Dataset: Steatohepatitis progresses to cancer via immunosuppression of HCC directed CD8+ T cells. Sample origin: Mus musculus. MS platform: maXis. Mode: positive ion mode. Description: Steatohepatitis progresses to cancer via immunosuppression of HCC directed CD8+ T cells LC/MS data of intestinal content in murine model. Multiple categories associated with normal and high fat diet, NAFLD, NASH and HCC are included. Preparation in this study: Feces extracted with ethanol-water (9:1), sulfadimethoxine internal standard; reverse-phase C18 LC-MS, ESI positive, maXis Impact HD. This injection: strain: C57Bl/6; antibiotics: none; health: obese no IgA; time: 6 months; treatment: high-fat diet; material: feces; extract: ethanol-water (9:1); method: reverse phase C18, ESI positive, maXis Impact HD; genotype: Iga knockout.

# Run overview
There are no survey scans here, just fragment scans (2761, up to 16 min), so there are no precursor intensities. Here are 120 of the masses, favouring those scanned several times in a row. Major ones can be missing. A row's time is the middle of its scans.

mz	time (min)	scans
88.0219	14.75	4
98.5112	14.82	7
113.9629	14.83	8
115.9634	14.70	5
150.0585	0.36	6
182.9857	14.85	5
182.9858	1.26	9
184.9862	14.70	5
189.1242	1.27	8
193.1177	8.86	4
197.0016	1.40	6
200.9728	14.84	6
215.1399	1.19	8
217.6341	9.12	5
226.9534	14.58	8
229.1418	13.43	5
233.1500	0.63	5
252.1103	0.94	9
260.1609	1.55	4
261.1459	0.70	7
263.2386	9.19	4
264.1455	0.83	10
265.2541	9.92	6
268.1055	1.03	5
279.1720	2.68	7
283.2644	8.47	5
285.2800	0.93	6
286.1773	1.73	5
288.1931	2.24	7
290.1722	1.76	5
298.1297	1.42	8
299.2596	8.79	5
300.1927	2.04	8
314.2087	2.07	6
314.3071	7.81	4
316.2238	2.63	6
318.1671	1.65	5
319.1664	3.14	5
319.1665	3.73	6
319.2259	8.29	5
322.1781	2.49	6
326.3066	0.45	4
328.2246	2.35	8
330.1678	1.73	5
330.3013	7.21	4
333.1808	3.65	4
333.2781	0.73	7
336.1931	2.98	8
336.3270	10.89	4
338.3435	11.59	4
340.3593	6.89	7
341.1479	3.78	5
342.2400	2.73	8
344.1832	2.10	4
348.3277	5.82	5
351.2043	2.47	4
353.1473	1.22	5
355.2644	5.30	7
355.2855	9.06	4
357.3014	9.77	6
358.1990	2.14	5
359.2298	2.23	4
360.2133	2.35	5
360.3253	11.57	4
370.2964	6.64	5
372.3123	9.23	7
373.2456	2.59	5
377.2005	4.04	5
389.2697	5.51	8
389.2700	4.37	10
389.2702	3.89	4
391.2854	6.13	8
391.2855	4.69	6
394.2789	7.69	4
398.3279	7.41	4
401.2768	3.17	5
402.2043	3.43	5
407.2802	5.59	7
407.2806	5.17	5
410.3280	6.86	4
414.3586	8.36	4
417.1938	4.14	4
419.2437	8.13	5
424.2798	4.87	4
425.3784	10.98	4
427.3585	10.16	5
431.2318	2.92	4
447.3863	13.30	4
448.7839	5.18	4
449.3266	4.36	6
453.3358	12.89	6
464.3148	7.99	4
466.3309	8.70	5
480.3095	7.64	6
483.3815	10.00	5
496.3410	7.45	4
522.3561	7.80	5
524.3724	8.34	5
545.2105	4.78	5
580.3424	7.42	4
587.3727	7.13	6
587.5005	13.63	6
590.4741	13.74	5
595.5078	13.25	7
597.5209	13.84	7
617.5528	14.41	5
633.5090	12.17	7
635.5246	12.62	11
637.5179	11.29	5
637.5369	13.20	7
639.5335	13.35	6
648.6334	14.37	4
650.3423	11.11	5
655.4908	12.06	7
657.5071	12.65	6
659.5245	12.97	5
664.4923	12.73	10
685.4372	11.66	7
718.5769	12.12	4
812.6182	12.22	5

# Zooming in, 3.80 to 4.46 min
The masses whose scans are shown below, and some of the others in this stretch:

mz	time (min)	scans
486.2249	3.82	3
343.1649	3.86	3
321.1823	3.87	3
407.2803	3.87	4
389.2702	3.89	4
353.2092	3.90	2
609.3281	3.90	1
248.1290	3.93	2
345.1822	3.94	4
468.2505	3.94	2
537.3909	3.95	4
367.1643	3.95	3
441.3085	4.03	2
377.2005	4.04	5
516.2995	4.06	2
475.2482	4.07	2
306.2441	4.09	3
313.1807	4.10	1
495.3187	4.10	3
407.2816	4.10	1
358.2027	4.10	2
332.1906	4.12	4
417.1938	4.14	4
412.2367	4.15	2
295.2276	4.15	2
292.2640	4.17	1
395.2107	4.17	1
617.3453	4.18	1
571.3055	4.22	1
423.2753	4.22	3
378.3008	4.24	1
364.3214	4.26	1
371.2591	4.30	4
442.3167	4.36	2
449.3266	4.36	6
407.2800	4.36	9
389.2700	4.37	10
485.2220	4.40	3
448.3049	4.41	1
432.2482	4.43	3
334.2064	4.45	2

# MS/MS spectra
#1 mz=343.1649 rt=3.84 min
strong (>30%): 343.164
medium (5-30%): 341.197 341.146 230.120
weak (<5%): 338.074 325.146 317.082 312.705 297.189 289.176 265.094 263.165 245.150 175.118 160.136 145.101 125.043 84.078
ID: Best ion formula, uncertain: C19H23N2O4+. This scan alone may not settle the call.

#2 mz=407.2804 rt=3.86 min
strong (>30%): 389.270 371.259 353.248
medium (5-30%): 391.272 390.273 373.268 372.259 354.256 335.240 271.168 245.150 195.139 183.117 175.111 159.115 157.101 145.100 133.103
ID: Tentatively 3-Dehydrocholic acid, CC(CCC(=O)O)C1CCC2C3C(O)CC4CC(=O)CCC4(C)C3CC(O)C12C or a related isomer (C24H38O5, [M+H]+). Estimated probability 0.51.
Peaks:
  389.270: C24H37O4+ (H2O lost)
  371.259: C24H35O3+ (2 H2O lost)
  354.256: C24H34O2+•
  353.248: C24H33O2+ (3 H2O lost)
  195.139: C12H19O2+
  183.117: C14H15+
  175.111: C12H15O+
  157.101: C12H13+
  145.100: C11H13+
Structure candidates for C24H38O5 [M+H]+, most likely first:
  3-Dehydrocholic acid, CC(CCC(=O)O)C1CCC2C3C(O)CC4CC(=O)CCC4(C)C3CC(O)C12C, p=0.24
  none of these, p=0.76

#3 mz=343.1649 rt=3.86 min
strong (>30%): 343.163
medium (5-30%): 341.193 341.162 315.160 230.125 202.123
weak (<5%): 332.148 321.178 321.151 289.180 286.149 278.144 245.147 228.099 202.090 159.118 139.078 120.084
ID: Best ion formula, uncertain: C19H23N2O4+. This scan alone may not settle the call.

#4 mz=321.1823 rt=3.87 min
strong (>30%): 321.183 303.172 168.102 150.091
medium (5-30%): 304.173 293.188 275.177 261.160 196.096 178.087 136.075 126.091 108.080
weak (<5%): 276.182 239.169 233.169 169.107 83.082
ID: Likely formula C17H24N2O4 ([M+H]+, ion C17H25N2O4+). Estimated probability 0.89.
Peaks:
  321.183: C17H25N2O4+ precursor
  303.172: C17H23N2O3+ (H2O lost)
  275.177: C16H23N2O2+ (CH2O2 lost)
  261.160: C15H21N2O2+ (C2H4O2 lost)
  196.096: C10H14NO3+ (C7H11NO lost)
  178.087: C10H12NO2+ (C7H13NO2 lost)
  168.102: C9H14NO2+ (C8H11NO2 lost)
  150.091: C9H12NO+ (C8H13NO3 lost)
  126.091: C7H12NO+ (C10H13NO3 lost)
  108.080: C7H10N+

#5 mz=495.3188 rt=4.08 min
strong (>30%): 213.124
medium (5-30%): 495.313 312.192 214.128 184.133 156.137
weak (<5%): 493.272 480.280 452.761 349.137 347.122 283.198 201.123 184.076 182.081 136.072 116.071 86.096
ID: Best ion formula, uncertain: C25H43N4O6+. Estimated probability 0.67.
Peaks:
  495.313: C25H43N4O6+ precursor
  312.192: C15H26N3O4+ (C10H17NO2 lost)
  213.124: C10H17N2O3+
  184.133: C10H18NO2+
  184.076: C12H10NO+
  182.081: C9H12NO3+

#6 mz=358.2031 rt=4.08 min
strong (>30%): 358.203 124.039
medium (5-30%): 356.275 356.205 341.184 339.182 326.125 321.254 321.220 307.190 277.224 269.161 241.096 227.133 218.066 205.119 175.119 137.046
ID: Best ion formula, uncertain: C21H28NO4+. This scan alone may not settle the call.

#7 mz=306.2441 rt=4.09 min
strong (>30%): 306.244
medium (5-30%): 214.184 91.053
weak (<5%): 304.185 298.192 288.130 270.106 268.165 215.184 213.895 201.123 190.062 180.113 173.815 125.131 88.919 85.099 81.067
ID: Best ion formula, uncertain: C19H32NO2+.

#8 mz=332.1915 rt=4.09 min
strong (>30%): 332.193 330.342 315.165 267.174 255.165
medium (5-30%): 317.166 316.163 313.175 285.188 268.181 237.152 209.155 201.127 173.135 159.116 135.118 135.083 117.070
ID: Neutral losses: NH3 to 315.165. Low-mass fragments fit 135.118 C10H15+, 117.070 C9H9+. No confident formula. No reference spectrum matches.

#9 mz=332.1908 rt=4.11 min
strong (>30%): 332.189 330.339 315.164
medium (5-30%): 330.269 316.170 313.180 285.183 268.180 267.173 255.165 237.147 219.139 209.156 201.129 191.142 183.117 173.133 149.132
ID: Best ion formula, uncertain: C16H30NO4S+. This scan alone may not settle the call.

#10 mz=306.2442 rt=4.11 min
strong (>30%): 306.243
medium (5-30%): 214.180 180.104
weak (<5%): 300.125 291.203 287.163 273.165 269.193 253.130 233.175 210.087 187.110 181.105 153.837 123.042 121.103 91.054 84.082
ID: Ion formula C19H32NO2+; adduct and structure open.

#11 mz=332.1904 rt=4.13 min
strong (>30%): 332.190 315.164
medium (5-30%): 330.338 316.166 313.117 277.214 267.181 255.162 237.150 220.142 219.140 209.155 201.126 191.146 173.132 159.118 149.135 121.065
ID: Best ion formula, uncertain: C16H30NO4S+. This scan alone may not settle the call. Estimated probability 0.77.
Peaks:
  332.190: C16H30NO4S+ precursor
  315.164: C16H27O4S+ (NH3 lost)
  237.150: C11H25O3S+ (C5H5NO lost)
  209.155: C13H21O2+ (C3H9NO2S lost)
  191.146: C10H23OS+ (C6H7NO3 lost)
  173.132: C13H17+
  121.065: C8H9O+

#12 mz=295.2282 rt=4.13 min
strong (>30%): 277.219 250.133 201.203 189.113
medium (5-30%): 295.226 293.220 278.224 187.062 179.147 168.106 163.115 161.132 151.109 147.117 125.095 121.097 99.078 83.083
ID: Ion formula C18H31O3+; adduct and structure open. Some main peaks are unassigned, so the spectrum may be mixed.

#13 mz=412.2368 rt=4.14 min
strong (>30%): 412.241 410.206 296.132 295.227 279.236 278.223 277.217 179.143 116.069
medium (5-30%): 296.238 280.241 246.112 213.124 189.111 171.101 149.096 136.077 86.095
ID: Low-mass fragments fit 136.077 C8H10NO+. Possible markers: 136.077 (tyrosine immonium). No confident formula. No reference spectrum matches.

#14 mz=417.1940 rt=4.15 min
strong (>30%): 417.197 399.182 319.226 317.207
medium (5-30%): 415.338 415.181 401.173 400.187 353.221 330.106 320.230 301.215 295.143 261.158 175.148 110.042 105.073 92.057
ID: Best ion formula, uncertain: C20H33O7S+. This scan alone may not settle the call. Estimated probability 0.79.
Peaks:
  417.197: C20H33O7S+ precursor
  399.182: C20H31O6S+ (H2O lost)
  319.226: C20H31O3+ (H2O4S lost)
  175.148: C13H19+
  105.073: C5H13S+

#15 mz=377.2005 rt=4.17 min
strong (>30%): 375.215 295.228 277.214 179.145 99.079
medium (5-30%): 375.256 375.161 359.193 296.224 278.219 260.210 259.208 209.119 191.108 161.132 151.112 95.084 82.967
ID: Low-mass fragments fit 161.132 C12H17+, 151.112 C10H15O+. No confident formula. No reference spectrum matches.

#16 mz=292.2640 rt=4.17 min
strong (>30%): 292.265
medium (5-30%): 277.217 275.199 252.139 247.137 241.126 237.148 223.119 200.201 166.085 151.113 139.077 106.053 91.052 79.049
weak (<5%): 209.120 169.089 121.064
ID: Best ion formula, uncertain: C19H34NO+.

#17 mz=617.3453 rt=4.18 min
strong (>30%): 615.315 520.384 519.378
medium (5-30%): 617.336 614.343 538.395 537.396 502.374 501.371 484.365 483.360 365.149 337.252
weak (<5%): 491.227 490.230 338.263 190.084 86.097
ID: Likely formula C30H52N2O9S ([M+H]+, ion C30H53N2O9S+). Estimated probability 0.90. Likely class: Steroids and steroid derivatives.
Peaks:
  519.378: C30H51N2O5+ (H2O4S lost)
  501.371: C27H53N2O4S+ (C3O5 lost)
  484.365: C27H50NO6+ (C3H3NO3S lost)
  483.360: C27H51N2O3S+ (C3H2O6 lost)
  86.097: C5H12N+
Structure candidates for C30H52N2O9S [M+H]+, most likely first:
  CC(CCC(=O)NC(CCCCN)C(=O)O)C1CCC2C3C(O)CC4CC(OS(=O)(=O)O)CCC4(C)C3CC(O)C12C (in silico), p=0.11
  none of these, p=0.89

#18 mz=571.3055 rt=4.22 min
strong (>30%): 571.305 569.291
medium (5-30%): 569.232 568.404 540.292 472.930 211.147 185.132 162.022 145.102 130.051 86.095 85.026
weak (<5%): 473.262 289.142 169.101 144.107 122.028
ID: Low-mass fragments fit 169.101 C13H13+, 145.102 C11H13+, 130.051 C5H8NO3+. No confident formula. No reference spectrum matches.

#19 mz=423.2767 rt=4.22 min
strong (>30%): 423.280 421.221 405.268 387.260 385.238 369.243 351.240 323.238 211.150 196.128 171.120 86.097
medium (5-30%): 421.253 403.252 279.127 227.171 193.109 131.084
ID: Neutral losses: 3 H2O to 369.243. Low-mass fragments fit 86.097 C5H12N+. Possible markers: 86.097 (leucine or isoleucine immonium). No confident formula. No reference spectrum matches.

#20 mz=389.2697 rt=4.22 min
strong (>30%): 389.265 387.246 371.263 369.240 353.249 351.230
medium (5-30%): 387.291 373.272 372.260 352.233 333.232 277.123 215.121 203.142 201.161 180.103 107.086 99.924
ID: Neutral losses: 2 H2O to 353.249. Low-mass fragments fit 107.086 C8H11+. No confident formula. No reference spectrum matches.

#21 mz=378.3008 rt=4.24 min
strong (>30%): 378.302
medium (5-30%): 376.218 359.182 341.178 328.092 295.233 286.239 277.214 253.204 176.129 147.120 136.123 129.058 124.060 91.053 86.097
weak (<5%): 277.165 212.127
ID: Best ion formula, uncertain: C23H40NO3+. This scan alone may not settle the call.

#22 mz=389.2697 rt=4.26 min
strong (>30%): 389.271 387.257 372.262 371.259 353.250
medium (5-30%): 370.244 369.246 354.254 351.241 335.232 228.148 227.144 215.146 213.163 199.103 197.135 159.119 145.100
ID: Best ion formula, uncertain: C24H37O4+. This scan alone may not settle the call.

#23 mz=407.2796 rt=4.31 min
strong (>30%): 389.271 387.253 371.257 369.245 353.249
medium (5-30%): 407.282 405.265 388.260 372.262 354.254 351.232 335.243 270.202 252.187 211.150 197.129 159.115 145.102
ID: Tentatively 3-Dehydrocholic acid, CC(CCC(=O)O)C1CCC2C3C(O)CC4CC(=O)CCC4(C)C3CC(O)C12C or a related isomer (C24H38O5, [M+H]+).

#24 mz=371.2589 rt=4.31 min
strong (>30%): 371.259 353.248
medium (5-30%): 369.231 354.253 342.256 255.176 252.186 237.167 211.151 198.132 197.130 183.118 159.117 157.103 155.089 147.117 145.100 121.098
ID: Appears at about the same time as scan 23, and together they fit one molecule, C24H38O5, as [M+H]+ there and [M+H-2H2O]+ here. So this ion is probably C24H35O3+.

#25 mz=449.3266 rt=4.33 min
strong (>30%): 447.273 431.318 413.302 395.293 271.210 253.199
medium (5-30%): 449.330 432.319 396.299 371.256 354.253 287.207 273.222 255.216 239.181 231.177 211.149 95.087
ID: Neutral losses: 3 H2O to 395.293. Low-mass fragments fit 95.087 C7H11+. No confident formula. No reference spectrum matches.

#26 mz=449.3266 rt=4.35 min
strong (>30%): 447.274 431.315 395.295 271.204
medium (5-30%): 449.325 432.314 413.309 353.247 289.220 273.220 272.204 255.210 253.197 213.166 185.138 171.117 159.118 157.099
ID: Ion formula C27H45O5+; adduct and structure open. Estimated probability 0.97. Likely class: Steroids and steroid derivatives.
Peaks:
  449.325: C27H45O5+ precursor
  431.315: C27H43O4+ (H2O lost)
  395.295: C27H39O2+ (3 H2O lost)
  353.247: C24H33O2+
  273.220: C19H29O+ (C8H16O4 lost)
  271.204: C19H27O+ (C8H18O4 lost)
  255.210: C19H27+ (C8H18O5 lost)
  171.117: C13H15+
  159.118: C12H15+
Structure candidates for C27H44O5 [M+H]+, most likely first:
  CC1CC2(OC3CC4C5CCC6CC(O)CCC6(C)C5C(O)CC4(C)C3C2O)OC1(C)C, p=0.05
  CC1C2C(CC3C4CCC5CC(O)CC(O)C5(C)C4CCC32C)OC12CCC(C)(O)CO2, p=0.05
  Paniculogenin, CC1COC2(OC3CC4C5CC(O)C6CC(O)CCC6(C)C5CCC4(C)C3C2C)C(O)C1, p=0.04
  none of these, p=0.86

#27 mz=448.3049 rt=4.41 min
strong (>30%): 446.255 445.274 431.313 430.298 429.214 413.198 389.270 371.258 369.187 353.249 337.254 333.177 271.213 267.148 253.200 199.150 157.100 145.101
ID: Best ion formula, uncertain: C26H42NO5+.

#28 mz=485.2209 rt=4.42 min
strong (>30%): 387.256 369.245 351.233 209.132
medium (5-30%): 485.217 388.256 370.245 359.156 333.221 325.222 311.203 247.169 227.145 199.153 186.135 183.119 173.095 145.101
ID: Ion formula C24H37O8S+; adduct and structure open. Estimated probability 0.99.
Peaks:
  485.217: C24H37O8S+ precursor
  369.245: C21H37O3S+ (C3O5 lost)
  351.233: C21H35O2S+ (C3H2O6 lost)
  311.203: C18H31O2S+ (C6H6O6 lost)
  247.169: C16H23O2+
  227.145: C13H23OS+
  209.132: C16H17+
  199.153: C12H23S+
  173.095: C12H13O+
  145.101: C11H13+

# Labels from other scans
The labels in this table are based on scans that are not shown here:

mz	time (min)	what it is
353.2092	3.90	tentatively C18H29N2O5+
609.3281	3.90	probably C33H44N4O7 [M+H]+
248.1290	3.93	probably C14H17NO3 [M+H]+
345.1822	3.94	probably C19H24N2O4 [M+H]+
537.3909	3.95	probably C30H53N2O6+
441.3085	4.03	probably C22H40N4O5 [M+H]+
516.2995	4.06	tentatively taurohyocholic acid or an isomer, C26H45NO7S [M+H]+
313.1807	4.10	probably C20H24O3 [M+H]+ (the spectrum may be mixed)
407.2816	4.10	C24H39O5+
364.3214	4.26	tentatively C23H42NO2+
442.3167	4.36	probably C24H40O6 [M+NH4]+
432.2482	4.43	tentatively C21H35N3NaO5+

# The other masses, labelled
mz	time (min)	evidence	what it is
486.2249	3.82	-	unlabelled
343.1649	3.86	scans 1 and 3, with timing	tentatively C19H23N2O4+, though it may just be [M+Na]+ of the molecule that gives 321.1823 (C17H24N2O4)
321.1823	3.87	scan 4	probably C17H24N2O4 [M+H]+
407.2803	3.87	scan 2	tentatively 3-Dehydrocholic acid or an isomer, C24H38O5 [M+H]+
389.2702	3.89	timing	probably [M+H-H2O]+ of the molecule that gives 407.2803 (tentatively 3-Dehydrocholic acid or an isomer)
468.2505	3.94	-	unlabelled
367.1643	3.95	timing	probably [M+Na]+ of the molecule that gives 345.1822 (C19H24N2O4)
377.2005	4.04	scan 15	unlabelled
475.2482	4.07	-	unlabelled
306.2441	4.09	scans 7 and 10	tentatively C19H32NO2+
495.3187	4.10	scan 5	tentatively C25H43N4O6+
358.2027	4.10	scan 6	tentatively C21H28NO4+
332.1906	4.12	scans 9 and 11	tentatively C16H30NO4S+
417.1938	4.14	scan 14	tentatively C20H33O7S+
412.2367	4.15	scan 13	unlabelled
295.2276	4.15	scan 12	probably C18H31O3+ (the spectrum may be mixed)
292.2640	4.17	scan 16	tentatively C19H34NO+
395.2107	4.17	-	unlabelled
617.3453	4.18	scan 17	probably C30H52N2O9S [M+H]+
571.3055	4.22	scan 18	unlabelled
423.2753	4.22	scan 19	unlabelled
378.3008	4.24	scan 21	tentatively C23H40NO3+
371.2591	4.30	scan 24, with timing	probably [M+H-2H2O]+ of the molecule that gives 407.2800 (tentatively 3-Dehydrocholic acid or an isomer)
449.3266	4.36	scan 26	C27H45O5+
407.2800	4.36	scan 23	tentatively 3-Dehydrocholic acid or an isomer, C24H38O5 [M+H]+
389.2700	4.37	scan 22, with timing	probably [M+H-H2O]+ of the molecule that gives 407.2800 (tentatively 3-Dehydrocholic acid or an isomer)
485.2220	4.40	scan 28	C24H37O8S+
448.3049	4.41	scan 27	tentatively C26H42NO5+
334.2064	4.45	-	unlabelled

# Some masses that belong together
- At 3.87 min, 2 masses probably come from one molecule, tentatively 3-Dehydrocholic acid or an isomer (C24H38O5): 407.2803 [M+H]+ and 389.2702 [M+H-H2O]+.
- At 3.94 min, 2 masses probably come from one molecule, C19H24N2O4: 345.1822 [M+H]+ and 367.1643 [M+Na]+.
- At 4.36 min, 3 masses probably come from one molecule, tentatively 3-Dehydrocholic acid or an isomer (C24H38O5): 407.2800 [M+H]+, 389.2700 [M+H-H2O]+ and 371.2591 [M+H-2H2O]+.